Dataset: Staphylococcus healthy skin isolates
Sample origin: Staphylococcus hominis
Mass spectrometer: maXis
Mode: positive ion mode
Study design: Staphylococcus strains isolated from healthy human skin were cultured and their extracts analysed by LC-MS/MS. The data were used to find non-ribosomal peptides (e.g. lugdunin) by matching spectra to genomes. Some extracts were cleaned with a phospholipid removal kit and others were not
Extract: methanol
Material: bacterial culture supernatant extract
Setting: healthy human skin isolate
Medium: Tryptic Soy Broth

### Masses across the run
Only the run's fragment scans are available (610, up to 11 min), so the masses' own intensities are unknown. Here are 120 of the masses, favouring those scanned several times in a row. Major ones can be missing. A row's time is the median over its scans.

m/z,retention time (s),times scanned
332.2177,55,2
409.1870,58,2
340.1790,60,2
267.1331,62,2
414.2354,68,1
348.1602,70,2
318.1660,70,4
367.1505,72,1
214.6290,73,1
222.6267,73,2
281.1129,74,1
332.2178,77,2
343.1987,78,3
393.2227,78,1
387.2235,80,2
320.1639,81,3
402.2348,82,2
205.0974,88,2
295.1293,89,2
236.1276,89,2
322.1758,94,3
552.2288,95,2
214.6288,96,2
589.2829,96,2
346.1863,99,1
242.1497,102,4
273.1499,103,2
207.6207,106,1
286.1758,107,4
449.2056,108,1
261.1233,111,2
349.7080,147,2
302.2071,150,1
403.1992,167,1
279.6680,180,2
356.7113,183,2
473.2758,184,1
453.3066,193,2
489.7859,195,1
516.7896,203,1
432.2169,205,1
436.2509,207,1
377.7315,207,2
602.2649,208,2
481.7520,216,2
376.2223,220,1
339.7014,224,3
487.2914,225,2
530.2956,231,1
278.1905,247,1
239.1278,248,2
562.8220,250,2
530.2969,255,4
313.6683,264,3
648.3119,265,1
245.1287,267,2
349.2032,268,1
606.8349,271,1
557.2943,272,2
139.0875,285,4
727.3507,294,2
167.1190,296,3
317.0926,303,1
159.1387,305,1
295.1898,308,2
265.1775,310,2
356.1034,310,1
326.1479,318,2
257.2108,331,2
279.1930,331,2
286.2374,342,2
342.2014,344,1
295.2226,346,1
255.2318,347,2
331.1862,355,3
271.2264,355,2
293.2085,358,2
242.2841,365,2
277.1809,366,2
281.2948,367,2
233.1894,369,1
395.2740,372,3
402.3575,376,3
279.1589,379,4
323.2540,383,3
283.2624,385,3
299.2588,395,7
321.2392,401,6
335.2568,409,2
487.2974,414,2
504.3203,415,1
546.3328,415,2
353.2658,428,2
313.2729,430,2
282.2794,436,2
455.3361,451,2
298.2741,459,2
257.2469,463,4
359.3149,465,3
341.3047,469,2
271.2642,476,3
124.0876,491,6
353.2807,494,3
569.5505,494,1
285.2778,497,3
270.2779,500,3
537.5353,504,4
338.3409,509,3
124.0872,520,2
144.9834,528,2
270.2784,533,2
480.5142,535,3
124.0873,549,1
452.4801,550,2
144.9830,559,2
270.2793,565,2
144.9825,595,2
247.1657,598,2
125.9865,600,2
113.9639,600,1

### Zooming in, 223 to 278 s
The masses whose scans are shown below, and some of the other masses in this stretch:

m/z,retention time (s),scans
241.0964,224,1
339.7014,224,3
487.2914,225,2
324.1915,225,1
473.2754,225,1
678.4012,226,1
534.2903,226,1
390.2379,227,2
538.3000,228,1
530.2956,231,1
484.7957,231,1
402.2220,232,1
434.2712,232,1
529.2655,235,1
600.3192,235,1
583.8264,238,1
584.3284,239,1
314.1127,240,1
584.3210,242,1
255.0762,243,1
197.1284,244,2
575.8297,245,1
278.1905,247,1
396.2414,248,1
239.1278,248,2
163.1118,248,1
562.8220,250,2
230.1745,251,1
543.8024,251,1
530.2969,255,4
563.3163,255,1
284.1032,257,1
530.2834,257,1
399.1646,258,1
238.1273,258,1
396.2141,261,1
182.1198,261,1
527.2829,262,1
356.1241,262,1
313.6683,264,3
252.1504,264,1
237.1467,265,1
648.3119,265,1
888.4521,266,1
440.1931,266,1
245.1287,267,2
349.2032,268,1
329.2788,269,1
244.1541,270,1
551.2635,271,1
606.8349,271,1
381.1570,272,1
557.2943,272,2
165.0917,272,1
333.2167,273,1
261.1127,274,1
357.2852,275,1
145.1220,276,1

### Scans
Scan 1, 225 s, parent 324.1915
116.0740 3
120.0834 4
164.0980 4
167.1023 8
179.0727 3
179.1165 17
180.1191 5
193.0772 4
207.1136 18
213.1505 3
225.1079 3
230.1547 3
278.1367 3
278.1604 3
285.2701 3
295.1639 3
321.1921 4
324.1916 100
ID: Tentative composition C16H26N3O4+. A better scan would help confirm this.
Assigned peaks: 167.1023 C5H15N2O4+ (C11H11N lost); 179.1165 C10H15N2O+ (C6H11NO3 lost); 193.0772 C13H9N2+; 207.1136 C11H15N2O2+ (C5H11NO2 lost); 230.1547 C15H20NO+ (CH6N2O3 lost); 278.1367 C15H20NO4+ (CH6N2 lost); 295.1639 C15H23N2O4+ (CH3N lost); 324.1916 precursor

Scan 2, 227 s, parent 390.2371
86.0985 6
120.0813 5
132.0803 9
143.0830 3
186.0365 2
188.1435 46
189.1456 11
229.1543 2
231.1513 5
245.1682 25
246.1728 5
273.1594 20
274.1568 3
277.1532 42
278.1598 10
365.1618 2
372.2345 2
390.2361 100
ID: Tentative composition C21H32N3O4+.
Assigned peaks: 120.0813 C8H10N+; 132.0803 C9H10N+; 143.0830 C6H11N2O2+; 188.1435 C13H18N+; 229.1543 C11H21N2O3+ (C10H11NO lost); 231.1513 C14H19N2O+ (C7H13NO3 lost); 273.1594 C16H21N2O2+ (C5H11NO2 lost); 277.1532 C15H21N2O3+ (C6H11NO lost); 390.2361 precursor

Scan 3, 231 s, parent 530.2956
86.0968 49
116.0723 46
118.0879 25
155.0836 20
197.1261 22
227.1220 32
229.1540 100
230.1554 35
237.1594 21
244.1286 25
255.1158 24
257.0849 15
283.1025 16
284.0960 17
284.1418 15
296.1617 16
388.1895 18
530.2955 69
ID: Low-mass fragments fit 118.0879 C5H12NO2+, 116.0723 C5H10NO2+, 86.0968 C5H12N+. Possible markers: 86.0968 (leucine or isoleucine immonium).

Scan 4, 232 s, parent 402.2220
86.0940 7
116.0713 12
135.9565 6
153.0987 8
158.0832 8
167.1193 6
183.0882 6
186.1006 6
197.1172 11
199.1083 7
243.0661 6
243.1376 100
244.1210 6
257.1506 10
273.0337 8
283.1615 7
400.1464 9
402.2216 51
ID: Low-mass fragments fit 167.1193 C9H15N2O+, 116.0713 C5H10NO2+.

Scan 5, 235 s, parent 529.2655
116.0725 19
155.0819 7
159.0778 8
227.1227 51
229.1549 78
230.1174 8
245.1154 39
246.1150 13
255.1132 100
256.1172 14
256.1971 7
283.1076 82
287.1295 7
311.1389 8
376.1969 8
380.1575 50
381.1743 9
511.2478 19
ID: Tentative composition C27H37N4O7+. Another ion of the same compound would help confirm this.
Assigned peaks: 155.0819 C7H11N2O2+; 159.0778 C6H11N2O3+; 227.1227 C7H19N2O6+; 229.1549 C11H21N2O3+; 230.1174 C14H16NO2+; 255.1132 C15H15N2O2+; 283.1076 C16H15N2O3+; 311.1389 C18H19N2O3+; 380.1575 C21H22N3O4+ (C6H15NO3 lost)

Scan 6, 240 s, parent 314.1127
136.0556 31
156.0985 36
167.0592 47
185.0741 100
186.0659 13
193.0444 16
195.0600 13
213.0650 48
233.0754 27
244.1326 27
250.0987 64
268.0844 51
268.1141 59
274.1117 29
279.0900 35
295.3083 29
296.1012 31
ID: Mass differences fit H2O to 296.1012, CH2O2 + H2O to 250.0987.

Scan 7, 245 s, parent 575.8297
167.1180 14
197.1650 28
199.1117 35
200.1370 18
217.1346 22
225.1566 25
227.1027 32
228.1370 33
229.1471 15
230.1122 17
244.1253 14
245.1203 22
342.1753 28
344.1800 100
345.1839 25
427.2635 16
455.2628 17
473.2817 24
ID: Not annotated.

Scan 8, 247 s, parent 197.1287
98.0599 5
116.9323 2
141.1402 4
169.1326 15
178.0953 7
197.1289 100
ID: Ion C10H17N2O2+, likely [M+H]+ of C10H16N2O2; structure open.
Assigned peaks: 98.0599 C5H8NO+ (C5H9NO lost); 141.1402 C8H17N2+ (C2O2 lost); 169.1326 C9H17N2O+ (CO lost); 197.1289 precursor
Possible structures for C10H16N2O2 [M+H]+ (probability): CCCC1NC(=O)C2CCCN2C1=O (10%); something else (90%)

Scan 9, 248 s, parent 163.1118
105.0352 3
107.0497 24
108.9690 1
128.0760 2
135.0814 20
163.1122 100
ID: Composition C11H15O+; not identified further.
Assigned peaks: 105.0352 C7H5O+ (C4H10 lost); 107.0497 C7H7O+ (C4H8 lost); 135.0814 C9H11O+ (C2H4 lost); 163.1122 precursor
Possible structures for C11H16O2 [M+H-H2O]+ (probability): 1-(4-ethoxyphenyl)propan-1-ol, CCOc1ccc(C(O)CC)cc1 (18%); something else (82%)

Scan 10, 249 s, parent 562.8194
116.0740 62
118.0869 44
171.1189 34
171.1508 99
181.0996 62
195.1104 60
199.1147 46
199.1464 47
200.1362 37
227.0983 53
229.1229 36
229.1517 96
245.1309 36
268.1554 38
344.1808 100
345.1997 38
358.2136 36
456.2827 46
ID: Low-mass fragments fit 171.1508 C9H19N2O+, 118.0869 C5H12NO2+.

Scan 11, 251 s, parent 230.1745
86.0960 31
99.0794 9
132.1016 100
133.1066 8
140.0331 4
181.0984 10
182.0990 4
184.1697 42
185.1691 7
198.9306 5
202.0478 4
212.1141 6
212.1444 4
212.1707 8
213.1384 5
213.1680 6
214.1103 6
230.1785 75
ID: Mass differences fit CH2O2 to 184.1697. Candidate ion formulas, none certain: C12H24NO3+ 0.54. Top candidate: [M+H]+ of C12H23NO3. Assuming C12H24NO3+: peaks explained: 184.1697 C11H22NO+, 132.1016 C6H14NO2+, 99.0794 C6H11O+, 86.0960 C5H12N+. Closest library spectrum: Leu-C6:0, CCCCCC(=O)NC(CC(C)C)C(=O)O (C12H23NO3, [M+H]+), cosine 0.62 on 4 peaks; too weak to name it.

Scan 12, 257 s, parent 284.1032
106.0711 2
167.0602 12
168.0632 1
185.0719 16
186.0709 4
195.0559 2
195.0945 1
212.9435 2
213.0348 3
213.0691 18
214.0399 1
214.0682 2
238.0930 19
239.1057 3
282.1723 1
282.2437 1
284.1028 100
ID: Tentative composition C15H14N3O3+. A better scan would help confirm this.

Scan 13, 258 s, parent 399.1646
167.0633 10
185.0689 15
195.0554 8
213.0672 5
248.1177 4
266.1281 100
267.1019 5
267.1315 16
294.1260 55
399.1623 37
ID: Ion C20H23N4O5+, likely [M+H]+ of C20H22N4O5; structure open.
Assigned peaks: 185.0689 C11H9N2O+; 195.0554 C12H7N2O+; 248.1177 C16H14N3+ (C4H9NO5 lost); 266.1281 C16H16N3O+ (C4H7NO4 lost); 267.1019 C17H15O3+ (C3H8N4O2 lost); 294.1260 C17H16N3O2+ (C3H7NO3 lost); 399.1623 precursor
Possible structures for C20H22N4O5 [M+H]+ (probability): CC(C)C(NC(=O)c1cc2c(cn1)[nH]c1ccccc12)C(=O)NC(CO)C(=O)O (in silico) (21%); something else (79%)

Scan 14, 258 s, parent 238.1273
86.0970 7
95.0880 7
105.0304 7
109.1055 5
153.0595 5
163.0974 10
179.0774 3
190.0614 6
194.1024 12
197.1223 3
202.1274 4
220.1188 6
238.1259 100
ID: Mass differences fit H2O to 220.1188, C2H5NO2 to 163.0974. Candidate ion formulas, none certain: C9H20NO6+ 0.66. Top candidate: [M+H]+ of C9H19NO6. Assuming C9H20NO6+: assigned ions: 220.1188 C9H18NO5+, 194.1024 C7H16NO5+, 163.0974 C7H15O4+, 86.0970 C5H12N+.

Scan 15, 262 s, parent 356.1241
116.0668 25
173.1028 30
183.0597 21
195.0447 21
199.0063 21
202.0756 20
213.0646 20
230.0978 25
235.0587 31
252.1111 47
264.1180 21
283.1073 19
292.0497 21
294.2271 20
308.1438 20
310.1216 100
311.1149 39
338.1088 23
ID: Mass differences fit CH2O2 to 310.1216. Candidate ion formulas, none certain: C15H22N3O5S+ 0.12.

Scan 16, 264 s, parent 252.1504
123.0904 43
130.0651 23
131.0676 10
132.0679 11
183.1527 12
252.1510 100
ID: Tentative composition C16H18N3+.
Assigned peaks: 123.0904 C7H11N2+ (C9H7N lost); 130.0651 C9H8N+ (C7H10N2 lost); 252.1510 precursor

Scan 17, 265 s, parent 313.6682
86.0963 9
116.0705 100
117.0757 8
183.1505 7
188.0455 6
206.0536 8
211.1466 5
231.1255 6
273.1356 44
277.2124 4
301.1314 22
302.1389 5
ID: Low-mass fragments fit 86.0963 C5H12N+.

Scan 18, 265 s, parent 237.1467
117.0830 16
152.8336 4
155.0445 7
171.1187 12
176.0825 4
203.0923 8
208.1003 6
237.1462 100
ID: Tentative composition C12H22NaO3+. Another ion of the same compound would help confirm this.

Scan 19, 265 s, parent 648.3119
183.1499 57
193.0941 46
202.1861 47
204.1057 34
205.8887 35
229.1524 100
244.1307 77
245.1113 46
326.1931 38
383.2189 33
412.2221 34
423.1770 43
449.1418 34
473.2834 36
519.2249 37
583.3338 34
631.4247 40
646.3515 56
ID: Ion C31H43N7NaO7+, likely [M+Na]+ of C31H43N7O7; structure open. Likely class: Carboxylic acids and derivatives. Another ion of the same compound would help confirm this.
Assigned peaks: 183.1499 C10H19N2O+

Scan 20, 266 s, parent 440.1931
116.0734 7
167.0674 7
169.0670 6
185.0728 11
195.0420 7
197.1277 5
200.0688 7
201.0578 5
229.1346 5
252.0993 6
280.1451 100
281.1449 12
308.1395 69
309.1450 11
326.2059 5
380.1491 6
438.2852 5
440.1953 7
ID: Ion C22H26N5O5+, likely [M+H]+ of C22H25N5O5; structure open. A better scan would help confirm this.
Assigned peaks: 167.0674 C4H11N2O5+; 185.0728 C11H9N2O+; 197.1277 C10H17N2O2+; 229.1346 C14H17N2O+; 280.1451 C17H18N3O+ (C5H8N2O4 lost); 308.1395 C18H18N3O2+ (C4H8N2O3 lost); 440.1953 precursor
Possible structures for C22H25N5O5 [M+H]+ (probability): CC(C)CC(NC(=O)c1cc2c(cn1)[nH]c1ccccc12)C(=O)NC(CC(N)=O)C(=O)O (in silico) (13%); something else (87%)

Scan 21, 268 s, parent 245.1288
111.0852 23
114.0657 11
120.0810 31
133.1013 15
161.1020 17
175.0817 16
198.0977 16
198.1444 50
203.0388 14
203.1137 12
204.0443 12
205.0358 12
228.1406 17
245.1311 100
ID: Tentative composition C14H17N2O2+. A better scan would help confirm this.

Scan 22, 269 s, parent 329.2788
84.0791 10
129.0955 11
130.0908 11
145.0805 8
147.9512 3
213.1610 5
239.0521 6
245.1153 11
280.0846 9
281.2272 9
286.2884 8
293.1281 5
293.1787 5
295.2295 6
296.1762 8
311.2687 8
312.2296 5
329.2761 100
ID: Tentative composition C18H37N2O3+. A better scan would help confirm this.

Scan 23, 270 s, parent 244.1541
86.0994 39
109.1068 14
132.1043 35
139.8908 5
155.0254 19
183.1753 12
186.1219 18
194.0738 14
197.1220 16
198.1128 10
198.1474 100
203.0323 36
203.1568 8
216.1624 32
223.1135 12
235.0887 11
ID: Tentative composition C12H22NO4+. Some main peaks are unassigned, so the spectrum may be mixed.

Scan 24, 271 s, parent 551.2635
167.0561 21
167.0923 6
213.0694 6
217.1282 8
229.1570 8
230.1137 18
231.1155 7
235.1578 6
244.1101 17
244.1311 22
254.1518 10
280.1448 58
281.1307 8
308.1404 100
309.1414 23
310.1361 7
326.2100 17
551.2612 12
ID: Ion C28H35N6O6+, likely [M+H]+ of C28H34N6O6; structure open. Likely class: Carboxylic acids and derivatives. A better scan would help confirm this.
Assigned peaks: 213.0694 C17H9+; 217.1282 C8H17N4O3+; 230.1137 C9H16N3O4+; 235.1578 C12H19N4O+; 280.1448 C17H18N3O+; 551.2612 precursor

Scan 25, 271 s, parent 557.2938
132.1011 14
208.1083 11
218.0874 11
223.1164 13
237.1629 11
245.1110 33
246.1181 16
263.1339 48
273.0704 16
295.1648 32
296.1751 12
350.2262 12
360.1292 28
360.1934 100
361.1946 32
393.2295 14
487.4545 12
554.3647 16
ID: Ion C29H41N4O7+, likely [M+H]+ of C29H40N4O7; structure open. A better scan would help confirm this.
Assigned peaks: 132.1011 C6H14NO2+; 208.1083 C10H14N3O2+; 237.1629 C18H21+; 263.1339 C9H19N4O5+; 295.1648 C15H23N2O4+; 296.1751 C18H22N3O+

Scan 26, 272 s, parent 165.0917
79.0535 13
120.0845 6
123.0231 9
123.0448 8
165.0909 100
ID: Ion C10H13O2+, likely [M+H]+ of C10H12O2; structure open.
Assigned peaks: 79.0535 C6H7+ (C4H6O2 lost); 123.0448 C7H7O2+ (C3H6 lost); 165.0909 precursor

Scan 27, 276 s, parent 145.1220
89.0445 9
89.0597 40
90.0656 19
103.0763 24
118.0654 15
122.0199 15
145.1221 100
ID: Ion C8H17O2+, likely [M+H]+ of C8H16O2; structure open.
Assigned peaks: 103.0763 C5H11O2+ (C3H6 lost); 145.1221 precursor
Possible structures for C8H16O2 [M+H]+ (probability): octanoate, CCCCCCCC(=O)O (53%); 6-Methylheptanoic acid, CC(C)CCCCC(=O)O (10%); 5-Methylheptanoic acid, CCC(C)CCCC(=O)O (5%); Methyl heptanoate, CCCCCCC(=O)OC (4%); 3R-Methylheptanoic acid, CCCCC(C)CC(=O)O (3%); something else (25%)

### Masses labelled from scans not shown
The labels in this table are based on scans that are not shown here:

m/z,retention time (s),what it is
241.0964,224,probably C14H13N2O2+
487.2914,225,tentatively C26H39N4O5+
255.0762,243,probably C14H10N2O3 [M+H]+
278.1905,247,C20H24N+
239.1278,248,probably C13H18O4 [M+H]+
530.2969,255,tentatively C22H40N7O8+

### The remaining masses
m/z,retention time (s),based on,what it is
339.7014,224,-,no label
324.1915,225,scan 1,tentatively C16H26N3O4+
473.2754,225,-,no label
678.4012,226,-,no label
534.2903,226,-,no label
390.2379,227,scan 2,tentatively C21H32N3O4+
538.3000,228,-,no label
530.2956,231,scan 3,no label
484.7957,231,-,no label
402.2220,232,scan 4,no label
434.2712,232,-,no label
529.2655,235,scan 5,tentatively C27H37N4O7+
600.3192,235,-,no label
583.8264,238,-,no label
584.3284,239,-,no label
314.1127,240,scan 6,no label
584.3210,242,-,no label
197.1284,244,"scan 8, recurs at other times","probably C10H16N2O2 [M+H]+ (perhaps background, or a peak's tail)"
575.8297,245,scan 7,no label
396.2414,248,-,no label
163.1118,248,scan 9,C11H15O+
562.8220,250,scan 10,no label
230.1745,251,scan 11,no label
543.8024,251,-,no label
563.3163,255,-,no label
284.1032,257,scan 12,tentatively C15H14N3O3+
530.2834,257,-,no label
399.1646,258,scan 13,probably C20H22N4O5 [M+H]+
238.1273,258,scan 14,no label
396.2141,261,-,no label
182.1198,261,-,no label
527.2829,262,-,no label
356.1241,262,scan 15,no label
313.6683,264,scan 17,no label
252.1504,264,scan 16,tentatively C16H18N3+
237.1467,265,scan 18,tentatively C12H22NaO3+
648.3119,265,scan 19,probably C31H43N7O7 [M+Na]+
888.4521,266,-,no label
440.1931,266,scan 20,probably C22H25N5O5 [M+H]+
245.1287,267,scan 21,tentatively C14H17N2O2+
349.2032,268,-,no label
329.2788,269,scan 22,tentatively C18H37N2O3+
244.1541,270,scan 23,tentatively C12H22NO4+ (the spectrum may be mixed)
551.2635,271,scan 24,probably C28H34N6O6 [M+H]+
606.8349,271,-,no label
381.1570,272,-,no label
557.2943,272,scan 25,probably C29H40N4O7 [M+H]+
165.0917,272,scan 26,probably C10H12O2 [M+H]+
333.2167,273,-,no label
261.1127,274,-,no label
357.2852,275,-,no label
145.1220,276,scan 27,probably C8H16O2 [M+H]+